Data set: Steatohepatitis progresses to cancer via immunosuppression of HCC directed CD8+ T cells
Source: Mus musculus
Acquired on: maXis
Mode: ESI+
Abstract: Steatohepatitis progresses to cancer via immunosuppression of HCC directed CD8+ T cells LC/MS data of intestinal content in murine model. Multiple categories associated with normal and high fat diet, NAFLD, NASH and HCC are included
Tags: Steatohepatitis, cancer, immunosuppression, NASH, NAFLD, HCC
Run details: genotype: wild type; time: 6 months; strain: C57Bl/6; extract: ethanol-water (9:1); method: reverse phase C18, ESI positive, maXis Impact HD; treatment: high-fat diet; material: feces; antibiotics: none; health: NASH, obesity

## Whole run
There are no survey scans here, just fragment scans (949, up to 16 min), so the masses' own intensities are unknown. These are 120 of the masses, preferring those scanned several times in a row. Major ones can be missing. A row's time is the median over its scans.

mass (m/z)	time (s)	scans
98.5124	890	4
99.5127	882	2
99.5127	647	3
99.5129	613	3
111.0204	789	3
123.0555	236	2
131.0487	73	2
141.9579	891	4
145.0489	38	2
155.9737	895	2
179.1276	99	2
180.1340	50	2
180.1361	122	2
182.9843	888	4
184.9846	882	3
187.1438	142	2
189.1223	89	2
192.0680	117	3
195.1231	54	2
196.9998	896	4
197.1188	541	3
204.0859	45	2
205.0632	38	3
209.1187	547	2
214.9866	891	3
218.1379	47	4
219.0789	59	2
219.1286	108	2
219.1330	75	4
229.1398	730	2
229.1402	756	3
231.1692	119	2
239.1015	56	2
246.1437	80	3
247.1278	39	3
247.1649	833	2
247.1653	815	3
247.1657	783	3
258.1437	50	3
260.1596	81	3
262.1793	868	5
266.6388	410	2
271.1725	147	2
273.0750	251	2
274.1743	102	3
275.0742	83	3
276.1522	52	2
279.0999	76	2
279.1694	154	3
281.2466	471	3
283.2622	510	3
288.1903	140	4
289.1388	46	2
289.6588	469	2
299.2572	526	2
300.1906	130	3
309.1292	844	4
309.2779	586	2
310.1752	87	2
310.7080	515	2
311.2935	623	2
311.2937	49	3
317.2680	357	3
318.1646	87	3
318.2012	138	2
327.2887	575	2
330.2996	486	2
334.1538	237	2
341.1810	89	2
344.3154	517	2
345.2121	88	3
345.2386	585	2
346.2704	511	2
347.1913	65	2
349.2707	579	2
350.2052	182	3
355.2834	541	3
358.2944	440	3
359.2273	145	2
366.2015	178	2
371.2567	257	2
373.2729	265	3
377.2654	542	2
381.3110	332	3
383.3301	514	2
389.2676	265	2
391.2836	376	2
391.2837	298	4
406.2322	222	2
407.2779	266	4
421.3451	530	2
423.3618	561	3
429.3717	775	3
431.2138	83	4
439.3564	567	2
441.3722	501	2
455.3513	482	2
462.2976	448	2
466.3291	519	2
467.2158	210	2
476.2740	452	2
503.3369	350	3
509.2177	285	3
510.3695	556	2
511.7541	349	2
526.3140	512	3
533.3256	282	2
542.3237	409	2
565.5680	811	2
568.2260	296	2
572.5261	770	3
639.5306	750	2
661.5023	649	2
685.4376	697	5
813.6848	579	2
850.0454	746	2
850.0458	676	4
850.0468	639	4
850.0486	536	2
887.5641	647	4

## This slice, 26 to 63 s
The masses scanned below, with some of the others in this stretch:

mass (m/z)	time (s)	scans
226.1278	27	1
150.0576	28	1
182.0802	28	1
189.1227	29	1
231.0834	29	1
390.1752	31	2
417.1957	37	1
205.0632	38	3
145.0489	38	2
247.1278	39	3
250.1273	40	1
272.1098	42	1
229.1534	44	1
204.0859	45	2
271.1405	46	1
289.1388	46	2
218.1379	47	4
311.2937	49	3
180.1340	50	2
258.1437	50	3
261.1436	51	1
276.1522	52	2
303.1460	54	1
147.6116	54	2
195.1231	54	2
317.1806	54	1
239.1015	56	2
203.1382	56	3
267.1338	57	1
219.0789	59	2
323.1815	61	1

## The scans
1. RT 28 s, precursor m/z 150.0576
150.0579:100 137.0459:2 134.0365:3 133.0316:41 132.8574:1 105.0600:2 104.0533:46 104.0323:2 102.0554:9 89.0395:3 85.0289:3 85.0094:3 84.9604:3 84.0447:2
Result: Composition C5H12NO2S+; not identified further. Estimated probability 1.00. Likely class: Carboxylic acids and derivatives.
Assigned peaks:
- m/z 150.0579 C5H12NO2S+ (precursor)
- m/z 133.0316 C5H9O2S+ loss of NH3
- m/z 104.0533 C4H10NS+ loss of CH2O2
- m/z 102.0554 C4H8NO2+ loss of CH4S
- m/z 85.0289 C4H5O2+
- m/z 85.0094 C4H5S+
- m/z 84.0447 C4H6NO+

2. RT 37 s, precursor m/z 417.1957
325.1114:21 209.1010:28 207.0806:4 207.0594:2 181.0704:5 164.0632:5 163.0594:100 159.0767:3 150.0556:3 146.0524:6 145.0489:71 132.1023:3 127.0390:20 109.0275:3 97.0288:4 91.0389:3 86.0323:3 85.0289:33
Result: Tentatively Eleutheroside C, CCOC1OC(CO)C(O)C(O)C1O or a related isomer (C8H16O6, [2M+H]+). Estimated probability 0.62. Likely class: Organooxygen compounds. This ion alone may not settle the call.
Assigned peaks:
- m/z 209.1010 C8H17O6+
- m/z 207.0806 C15H11O+
- m/z 181.0704 C6H13O6+
- m/z 163.0594 C6H11O5+
- m/z 145.0489 C6H9O4+
- m/z 127.0390 C6H7O3+
- m/z 85.0289 C4H5O2+

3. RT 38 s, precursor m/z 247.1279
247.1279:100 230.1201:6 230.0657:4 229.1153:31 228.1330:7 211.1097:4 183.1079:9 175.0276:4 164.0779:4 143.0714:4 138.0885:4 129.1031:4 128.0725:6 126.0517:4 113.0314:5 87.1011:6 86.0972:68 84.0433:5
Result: Tentative composition C10H19N2O5+. Estimated probability 0.58. Likely class: Carboxylic acids and derivatives.
Chance of each structure for C10H18N2O5 [M+H]+:
- Leu-Asp, CC(C)CC(N)C(=O)NC(CC(=O)O)C(=O)O: 0.15
- Ile-Asp, CCC(C)C(N)C(=O)NC(CC(=O)O)C(=O)O: 0.12
- something else: 0.73
Assigned peaks:
- m/z 247.1279 C10H19N2O5+ (precursor)
- m/z 129.1031 C6H13N2O+ loss of C4H6O4
- m/z 86.0972 C5H12N+ loss of C5H7NO5
- m/z 84.0433 C4H6NO+ loss of C6H13NO4

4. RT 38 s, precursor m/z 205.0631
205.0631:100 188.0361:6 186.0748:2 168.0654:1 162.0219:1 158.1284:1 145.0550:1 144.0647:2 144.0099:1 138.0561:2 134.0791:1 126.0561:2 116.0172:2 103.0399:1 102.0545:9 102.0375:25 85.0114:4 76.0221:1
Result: Level 3: related to the [M+H]+ ion of Cys-gly, NC(CS)C(O)=NCC(=O)O, with +C2H2 (+26.0157 Da). Formula C7H12N2O3S, [M+H]+. Treat the relationship as a lead only.
Assigned peaks:
- m/z 205.0631 C7H13N2O3S+ (precursor)
- m/z 188.0361 C7H10NO3S+ loss of NH3
- m/z 162.0219 C5H8NO3S+ loss of C2H5N
- m/z 144.0099 C5H6NO2S+ loss of C2H7NO
- m/z 116.0172 C4H6NOS+ loss of C3H7NO2
- m/z 102.0545 C4H8NO2+ loss of C3H5NOS
- m/z 102.0375 C4H8NS+ loss of C3H5NO3
- m/z 85.0114 C4H5S+ loss of C3H8N2O3
- m/z 76.0221 C2H6NS+ loss of C5H7NO3

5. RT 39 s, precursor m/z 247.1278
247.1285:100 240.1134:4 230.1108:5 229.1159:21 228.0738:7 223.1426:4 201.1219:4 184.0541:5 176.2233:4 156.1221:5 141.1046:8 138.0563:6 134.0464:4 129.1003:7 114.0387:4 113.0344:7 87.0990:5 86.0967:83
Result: Tentative composition C10H19N2O5+. Estimated probability 0.58. Likely class: Carboxylic acids and derivatives.
Chance of each structure for C10H18N2O5 [M+H]+:
- Leu-Asp, CC(C)CC(N)C(=O)NC(CC(=O)O)C(=O)O: 0.37
- Ile-Asp, CCC(C)C(N)C(=O)NC(CC(=O)O)C(=O)O: 0.09
- something else: 0.54
Assigned peaks:
- m/z 247.1285 C10H19N2O5+ (precursor)
- m/z 229.1159 C10H17N2O4+ loss of H2O
- m/z 201.1219 C9H17N2O3+ loss of CH2O2
- m/z 113.0344 C4H5N2O2+ loss of C6H14O3
- m/z 86.0967 C5H12N+ loss of C5H7NO5

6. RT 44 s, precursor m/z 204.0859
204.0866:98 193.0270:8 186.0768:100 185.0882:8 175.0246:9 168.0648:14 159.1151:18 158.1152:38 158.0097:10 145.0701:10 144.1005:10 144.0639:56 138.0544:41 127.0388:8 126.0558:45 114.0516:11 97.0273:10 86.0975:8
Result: Composition C8H14NO5+; not identified further. Estimated probability 1.00.
Chance of each structure:
- N-acetylglucosamine, CC(=O)NC1C(O)OC(CO)C(O)C1O as [M+H-H2O]+: 0.07
- N-Acetyl-D-Mannosamine, CC(=O)NC(C=O)C(O)C(O)C(O)CO as [M+H-H2O]+: 0.05
- N-[(3S,4R,5S,6S)-6-formyl-4,5-dihydroxyoxan-3-yl]acetamide, CC(=O)NC1COC(C=O)C(O)C1O as [M+H]+: 0.03
- something else: 0.85
Assigned peaks:
- m/z 204.0866 C8H14NO5+ (precursor)
- m/z 186.0768 C8H12NO4+ loss of H2O
- m/z 168.0648 C8H10NO3+ loss of 2 H2O
- m/z 144.0639 C6H10NO3+ loss of C2H4O2
- m/z 138.0544 C7H8NO2+
- m/z 127.0388 C6H7O3+ loss of C2H7NO2
- m/z 126.0558 C6H8NO2+ loss of C2H6O3
- m/z 97.0273 C5H5O2+ loss of C3H9NO3
- m/z 86.0975 C5H12N+ loss of C3H2O5

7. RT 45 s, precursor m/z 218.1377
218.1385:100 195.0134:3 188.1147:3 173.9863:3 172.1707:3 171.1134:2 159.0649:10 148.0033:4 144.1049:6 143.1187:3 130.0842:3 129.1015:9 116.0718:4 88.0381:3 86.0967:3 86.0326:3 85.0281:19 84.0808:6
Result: Composition C10H20NO4+; not identified further.

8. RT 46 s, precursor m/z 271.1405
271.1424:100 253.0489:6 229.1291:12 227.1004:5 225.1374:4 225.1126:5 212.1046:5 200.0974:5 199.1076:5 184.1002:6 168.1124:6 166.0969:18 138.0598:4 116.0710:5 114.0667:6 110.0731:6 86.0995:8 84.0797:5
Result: Precursor loses C2H2O to 229.1291. Low-mass fragments fit 116.0710 C5H10NO2+, 84.0797 C5H10N+. Often a marker: 84.0797 (lysine or pipecolate immonium); isomers are possible.

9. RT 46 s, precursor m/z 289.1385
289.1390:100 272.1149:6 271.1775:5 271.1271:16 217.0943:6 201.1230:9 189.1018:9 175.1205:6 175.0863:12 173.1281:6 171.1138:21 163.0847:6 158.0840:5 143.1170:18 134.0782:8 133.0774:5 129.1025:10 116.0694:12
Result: Tentative composition C12H21N2O6+. Estimated probability 0.89.
Assigned peaks:
- m/z 289.1390 C12H21N2O6+ (precursor)
- m/z 271.1271 C12H19N2O5+ loss of H2O
- m/z 201.1230 C9H17N2O3+ loss of C3H4O3
- m/z 189.1018 C11H13N2O+
- m/z 175.0863 C10H11N2O+
- m/z 173.1281 C8H17N2O2+ loss of C4H4O4
- m/z 171.1138 C8H15N2O2+ loss of C4H6O4
- m/z 143.1170 C7H15N2O+ loss of C5H6O5
- m/z 129.1025 C6H13N2O+ loss of C6H8O5
- m/z 116.0694 C5H10NO2+ loss of C7H11NO4

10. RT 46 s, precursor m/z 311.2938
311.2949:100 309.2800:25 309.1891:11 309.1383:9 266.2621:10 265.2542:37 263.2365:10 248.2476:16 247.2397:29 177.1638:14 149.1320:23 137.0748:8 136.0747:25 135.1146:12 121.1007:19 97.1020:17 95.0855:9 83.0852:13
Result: Low-mass fragments fit 97.1020 C7H13+, 95.0855 C7H11+, 83.0852 C6H11+.

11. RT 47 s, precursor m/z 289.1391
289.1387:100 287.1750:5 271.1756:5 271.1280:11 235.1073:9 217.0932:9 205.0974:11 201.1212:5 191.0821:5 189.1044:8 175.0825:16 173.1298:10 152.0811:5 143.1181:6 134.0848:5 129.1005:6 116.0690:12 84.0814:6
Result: Tentative composition C12H21N2O6+. Estimated probability 0.53.
Assigned peaks:
- m/z 289.1387 C12H21N2O6+ (precursor)
- m/z 271.1280 C12H19N2O5+ loss of H2O
- m/z 235.1073 C12H15N2O3+ loss of 3 H2O
- m/z 205.0974 C11H13N2O2+
- m/z 201.1212 C9H17N2O3+ loss of C3H4O3
- m/z 191.0821 C10H11N2O2+
- m/z 143.1181 C7H15N2O+ loss of C5H6O5
- m/z 84.0814 C5H10N+

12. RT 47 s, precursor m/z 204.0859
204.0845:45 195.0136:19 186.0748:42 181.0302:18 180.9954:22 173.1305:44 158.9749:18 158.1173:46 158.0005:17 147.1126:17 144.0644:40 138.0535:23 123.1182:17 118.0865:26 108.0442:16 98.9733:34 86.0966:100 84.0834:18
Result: C8H14NO5+; most likely C8H13NO5 as [M+H]+. No structure assigned.

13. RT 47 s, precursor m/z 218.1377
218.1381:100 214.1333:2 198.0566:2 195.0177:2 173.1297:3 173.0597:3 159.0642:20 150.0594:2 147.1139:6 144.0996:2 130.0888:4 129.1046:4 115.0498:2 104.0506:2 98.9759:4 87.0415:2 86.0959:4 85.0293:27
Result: Composition C10H20NO4+; not identified further. Estimated probability 1.00.
Assigned peaks:
- m/z 218.1381 C10H20NO4+ (precursor)
- m/z 159.0642 C7H11O4+ loss of C3H9N
- m/z 86.0959 C5H12N+ loss of C5H8O4
- m/z 85.0293 C4H5O2+ loss of C6H15NO2

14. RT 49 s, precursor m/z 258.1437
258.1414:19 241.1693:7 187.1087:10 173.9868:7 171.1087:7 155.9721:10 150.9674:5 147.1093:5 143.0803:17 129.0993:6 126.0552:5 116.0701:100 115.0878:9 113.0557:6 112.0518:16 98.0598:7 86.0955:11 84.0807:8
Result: Tentative composition C11H20N3O4+. Estimated probability 0.55. Likely class: Carboxylic acids and derivatives.
Chance of each structure for C11H19N3O4 [M+H]+:
- Ala-Ala-Pro, CC(N)C(=O)NC(C)C(=O)N1CCCC1C(=O)O: 0.32
- something else: 0.68
Assigned peaks:
- m/z 258.1414 C11H20N3O4+ (precursor)
- m/z 187.1087 C8H15N2O3+ loss of C3H5NO
- m/z 143.0803 C6H11N2O2+ loss of C5H9NO2
- m/z 126.0552 C6H8NO2+ loss of C5H12N2O2
- m/z 116.0701 C5H10NO2+ loss of C6H10N2O2
- m/z 98.0598 C5H8NO+ loss of C6H12N2O3
- m/z 86.0955 C5H12N+ loss of C6H8N2O4
- m/z 84.0807 C5H10N+ loss of C6H10N2O4

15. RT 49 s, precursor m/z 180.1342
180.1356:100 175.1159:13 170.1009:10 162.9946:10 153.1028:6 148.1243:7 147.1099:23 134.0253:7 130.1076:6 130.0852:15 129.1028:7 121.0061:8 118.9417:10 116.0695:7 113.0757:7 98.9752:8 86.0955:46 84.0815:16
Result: Low-mass fragments fit 86.0955 C5H12N+. Often a marker: 86.0955 (leucine or isoleucine immonium); isomers are possible.

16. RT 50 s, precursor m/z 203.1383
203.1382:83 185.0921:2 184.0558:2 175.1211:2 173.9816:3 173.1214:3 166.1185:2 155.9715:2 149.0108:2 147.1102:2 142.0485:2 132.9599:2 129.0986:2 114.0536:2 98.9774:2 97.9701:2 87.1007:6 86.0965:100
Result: C9H19N2O3+; most likely C9H18N2O3 as [M+H]+. No structure assigned. This scan alone may not settle the call. Estimated probability 0.85.
Assigned peaks:
- m/z 203.1382 C9H19N2O3+ (precursor)
- m/z 86.0965 C5H12N+ loss of C4H7NO3

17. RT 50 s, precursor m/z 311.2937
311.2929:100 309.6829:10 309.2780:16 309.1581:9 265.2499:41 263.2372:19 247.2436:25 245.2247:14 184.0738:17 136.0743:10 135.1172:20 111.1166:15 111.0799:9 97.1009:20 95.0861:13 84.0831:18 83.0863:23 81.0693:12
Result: Low-mass fragments fit 111.1166 C8H15+, 97.1009 C7H13+, 95.0861 C7H11+, 83.0863 C6H11+.

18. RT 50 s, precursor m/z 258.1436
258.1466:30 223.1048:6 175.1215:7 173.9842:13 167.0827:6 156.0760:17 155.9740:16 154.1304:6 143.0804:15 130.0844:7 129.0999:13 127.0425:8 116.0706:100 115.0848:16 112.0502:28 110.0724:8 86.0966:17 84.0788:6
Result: Precursor loses C5H7NO3 to 129.0999. Low-mass fragments fit 116.0706 C5H10NO2+, 86.0966 C5H12N+. Often a marker: 86.0966 (leucine or isoleucine immonium); isomers are possible. Tentative formulas, best first: C11H20N3O4+ 0.15.

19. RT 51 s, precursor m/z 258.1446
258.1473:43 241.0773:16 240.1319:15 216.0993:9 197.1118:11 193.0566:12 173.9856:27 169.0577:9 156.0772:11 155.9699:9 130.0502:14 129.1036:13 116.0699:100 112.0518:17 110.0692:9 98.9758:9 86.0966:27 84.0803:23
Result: Precursor loses C5H7NO3 to 129.1036. Tentative formulas, best first: C11H20N3O4+ 0.66. The first would be C11H19N3O4 as [M+H]+. Assuming C11H20N3O4+: fragments: 240.1319 C11H18N3O3+, 156.0772 C6H10N3O2+, 130.0502 C5H8NO3+, 116.0699 C5H10NO2+, 86.0966 C5H12N+, 84.0803 C5H10N+.

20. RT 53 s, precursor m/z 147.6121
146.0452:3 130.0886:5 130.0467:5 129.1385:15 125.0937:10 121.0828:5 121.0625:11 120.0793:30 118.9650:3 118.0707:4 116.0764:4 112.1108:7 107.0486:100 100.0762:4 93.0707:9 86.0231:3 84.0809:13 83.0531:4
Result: Unassigned.

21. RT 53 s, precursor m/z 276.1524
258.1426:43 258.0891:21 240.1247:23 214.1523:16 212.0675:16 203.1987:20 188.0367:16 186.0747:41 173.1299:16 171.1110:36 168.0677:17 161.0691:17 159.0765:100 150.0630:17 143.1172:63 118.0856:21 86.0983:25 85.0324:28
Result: Tentative composition C11H22N3O5+. This scan alone may not settle the call.

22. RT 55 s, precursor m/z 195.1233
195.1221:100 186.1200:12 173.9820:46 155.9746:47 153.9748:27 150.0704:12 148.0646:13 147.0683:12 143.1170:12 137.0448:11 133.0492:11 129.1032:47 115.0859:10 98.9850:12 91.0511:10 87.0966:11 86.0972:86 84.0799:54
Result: Tentative formulas, best first: C9H15N4O+ 0.73. Assuming C9H15N4O+: assigned product ions: 137.0448 C5H5N4O+, 129.1032 C6H13N2O+, 115.0859 C5H11N2O+, 86.0972 C5H12N+, 84.0799 C5H10N+.

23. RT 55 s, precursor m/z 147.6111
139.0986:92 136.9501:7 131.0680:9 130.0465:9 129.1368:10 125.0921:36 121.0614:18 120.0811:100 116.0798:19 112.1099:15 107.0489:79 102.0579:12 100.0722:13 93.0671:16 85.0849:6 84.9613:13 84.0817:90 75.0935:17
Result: Unassigned.

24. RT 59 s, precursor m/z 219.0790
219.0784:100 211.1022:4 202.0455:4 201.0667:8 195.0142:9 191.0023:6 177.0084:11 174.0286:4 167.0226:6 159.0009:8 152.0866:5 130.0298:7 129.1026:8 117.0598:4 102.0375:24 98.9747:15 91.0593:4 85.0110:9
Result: Tentative composition C8H15N2O3S+. The call may need more than this one scan.

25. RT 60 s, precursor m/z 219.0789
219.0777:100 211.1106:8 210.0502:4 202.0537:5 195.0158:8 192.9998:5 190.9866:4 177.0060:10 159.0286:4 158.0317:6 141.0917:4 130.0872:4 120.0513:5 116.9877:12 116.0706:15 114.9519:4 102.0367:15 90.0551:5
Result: Precursor loses NH3 to 202.0537. Tentative formulas, best first: C8H15N2O3S+ 0.79. The first would be C8H14N2O3S as [M+H]+. Assuming C8H15N2O3S+: assigned ions: 202.0537 C8H12NO3S+, 141.0917 C8H13O2+, 130.0872 C6H12NO2+, 116.0706 C5H10NO2+, 102.0367 C4H8NS+, 90.0551 C3H8NO2+.

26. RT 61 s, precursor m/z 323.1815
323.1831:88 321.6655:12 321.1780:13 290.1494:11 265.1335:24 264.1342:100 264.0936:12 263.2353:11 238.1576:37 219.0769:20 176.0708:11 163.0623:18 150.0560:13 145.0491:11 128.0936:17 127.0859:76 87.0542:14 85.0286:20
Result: Low-mass fragments fit 87.0542 C3H7N2O+, 85.0286 C4H5O2+.

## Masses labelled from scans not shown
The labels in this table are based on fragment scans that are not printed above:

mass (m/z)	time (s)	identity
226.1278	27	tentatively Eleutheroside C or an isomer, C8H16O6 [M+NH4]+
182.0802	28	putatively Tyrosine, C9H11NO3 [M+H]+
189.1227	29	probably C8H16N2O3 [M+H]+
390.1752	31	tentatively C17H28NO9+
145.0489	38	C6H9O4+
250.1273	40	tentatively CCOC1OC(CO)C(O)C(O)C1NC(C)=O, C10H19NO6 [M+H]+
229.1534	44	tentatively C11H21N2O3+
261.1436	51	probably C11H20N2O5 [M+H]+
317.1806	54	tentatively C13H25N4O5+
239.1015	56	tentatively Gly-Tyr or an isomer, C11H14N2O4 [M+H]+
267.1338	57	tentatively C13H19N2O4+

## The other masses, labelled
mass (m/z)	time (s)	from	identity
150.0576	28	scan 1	C5H12NO2S+
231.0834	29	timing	probably [M+Na]+ of the molecule that gives 226.1278 (tentatively Eleutheroside C or an isomer)
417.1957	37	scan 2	tentatively Eleutheroside C or an isomer, C8H16O6 [2M+H]+
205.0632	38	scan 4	probably C7H12N2O3S [M+H]+
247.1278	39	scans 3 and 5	tentatively C10H19N2O5+
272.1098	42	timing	probably [M+Na]+ of the molecule that gives 250.1273 (tentatively CCOC1OC(CO)C(O)C(O)C1NC(C)=O)
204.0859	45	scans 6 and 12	probably C8H13NO5 [M+H]+
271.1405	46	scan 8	not assigned
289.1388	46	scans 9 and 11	tentatively C12H21N2O6+
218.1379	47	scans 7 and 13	probably C10H20NO4+
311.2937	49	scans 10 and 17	not assigned
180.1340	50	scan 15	not assigned
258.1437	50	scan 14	tentatively C11H20N3O4+
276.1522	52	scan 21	tentatively C11H22N3O5+
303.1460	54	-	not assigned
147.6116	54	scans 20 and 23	not assigned
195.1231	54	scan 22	not assigned
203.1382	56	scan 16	probably C9H18N2O3 [M+H]+
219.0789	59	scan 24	tentatively C8H15N2O3S+
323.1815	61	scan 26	not assigned

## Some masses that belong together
- At 27 s, 2 masses probably come from one molecule, tentatively Eleutheroside C or an isomer (C8H16O6): 226.1278 [M+NH4]+ and 231.0834 [M+Na]+.
- At 40 s, 2 masses probably come from one molecule, tentatively CCOC1OC(CO)C(O)C(O)C1NC(C)=O (C10H19NO6): 250.1273 [M+H]+ and 272.1098 [M+Na]+.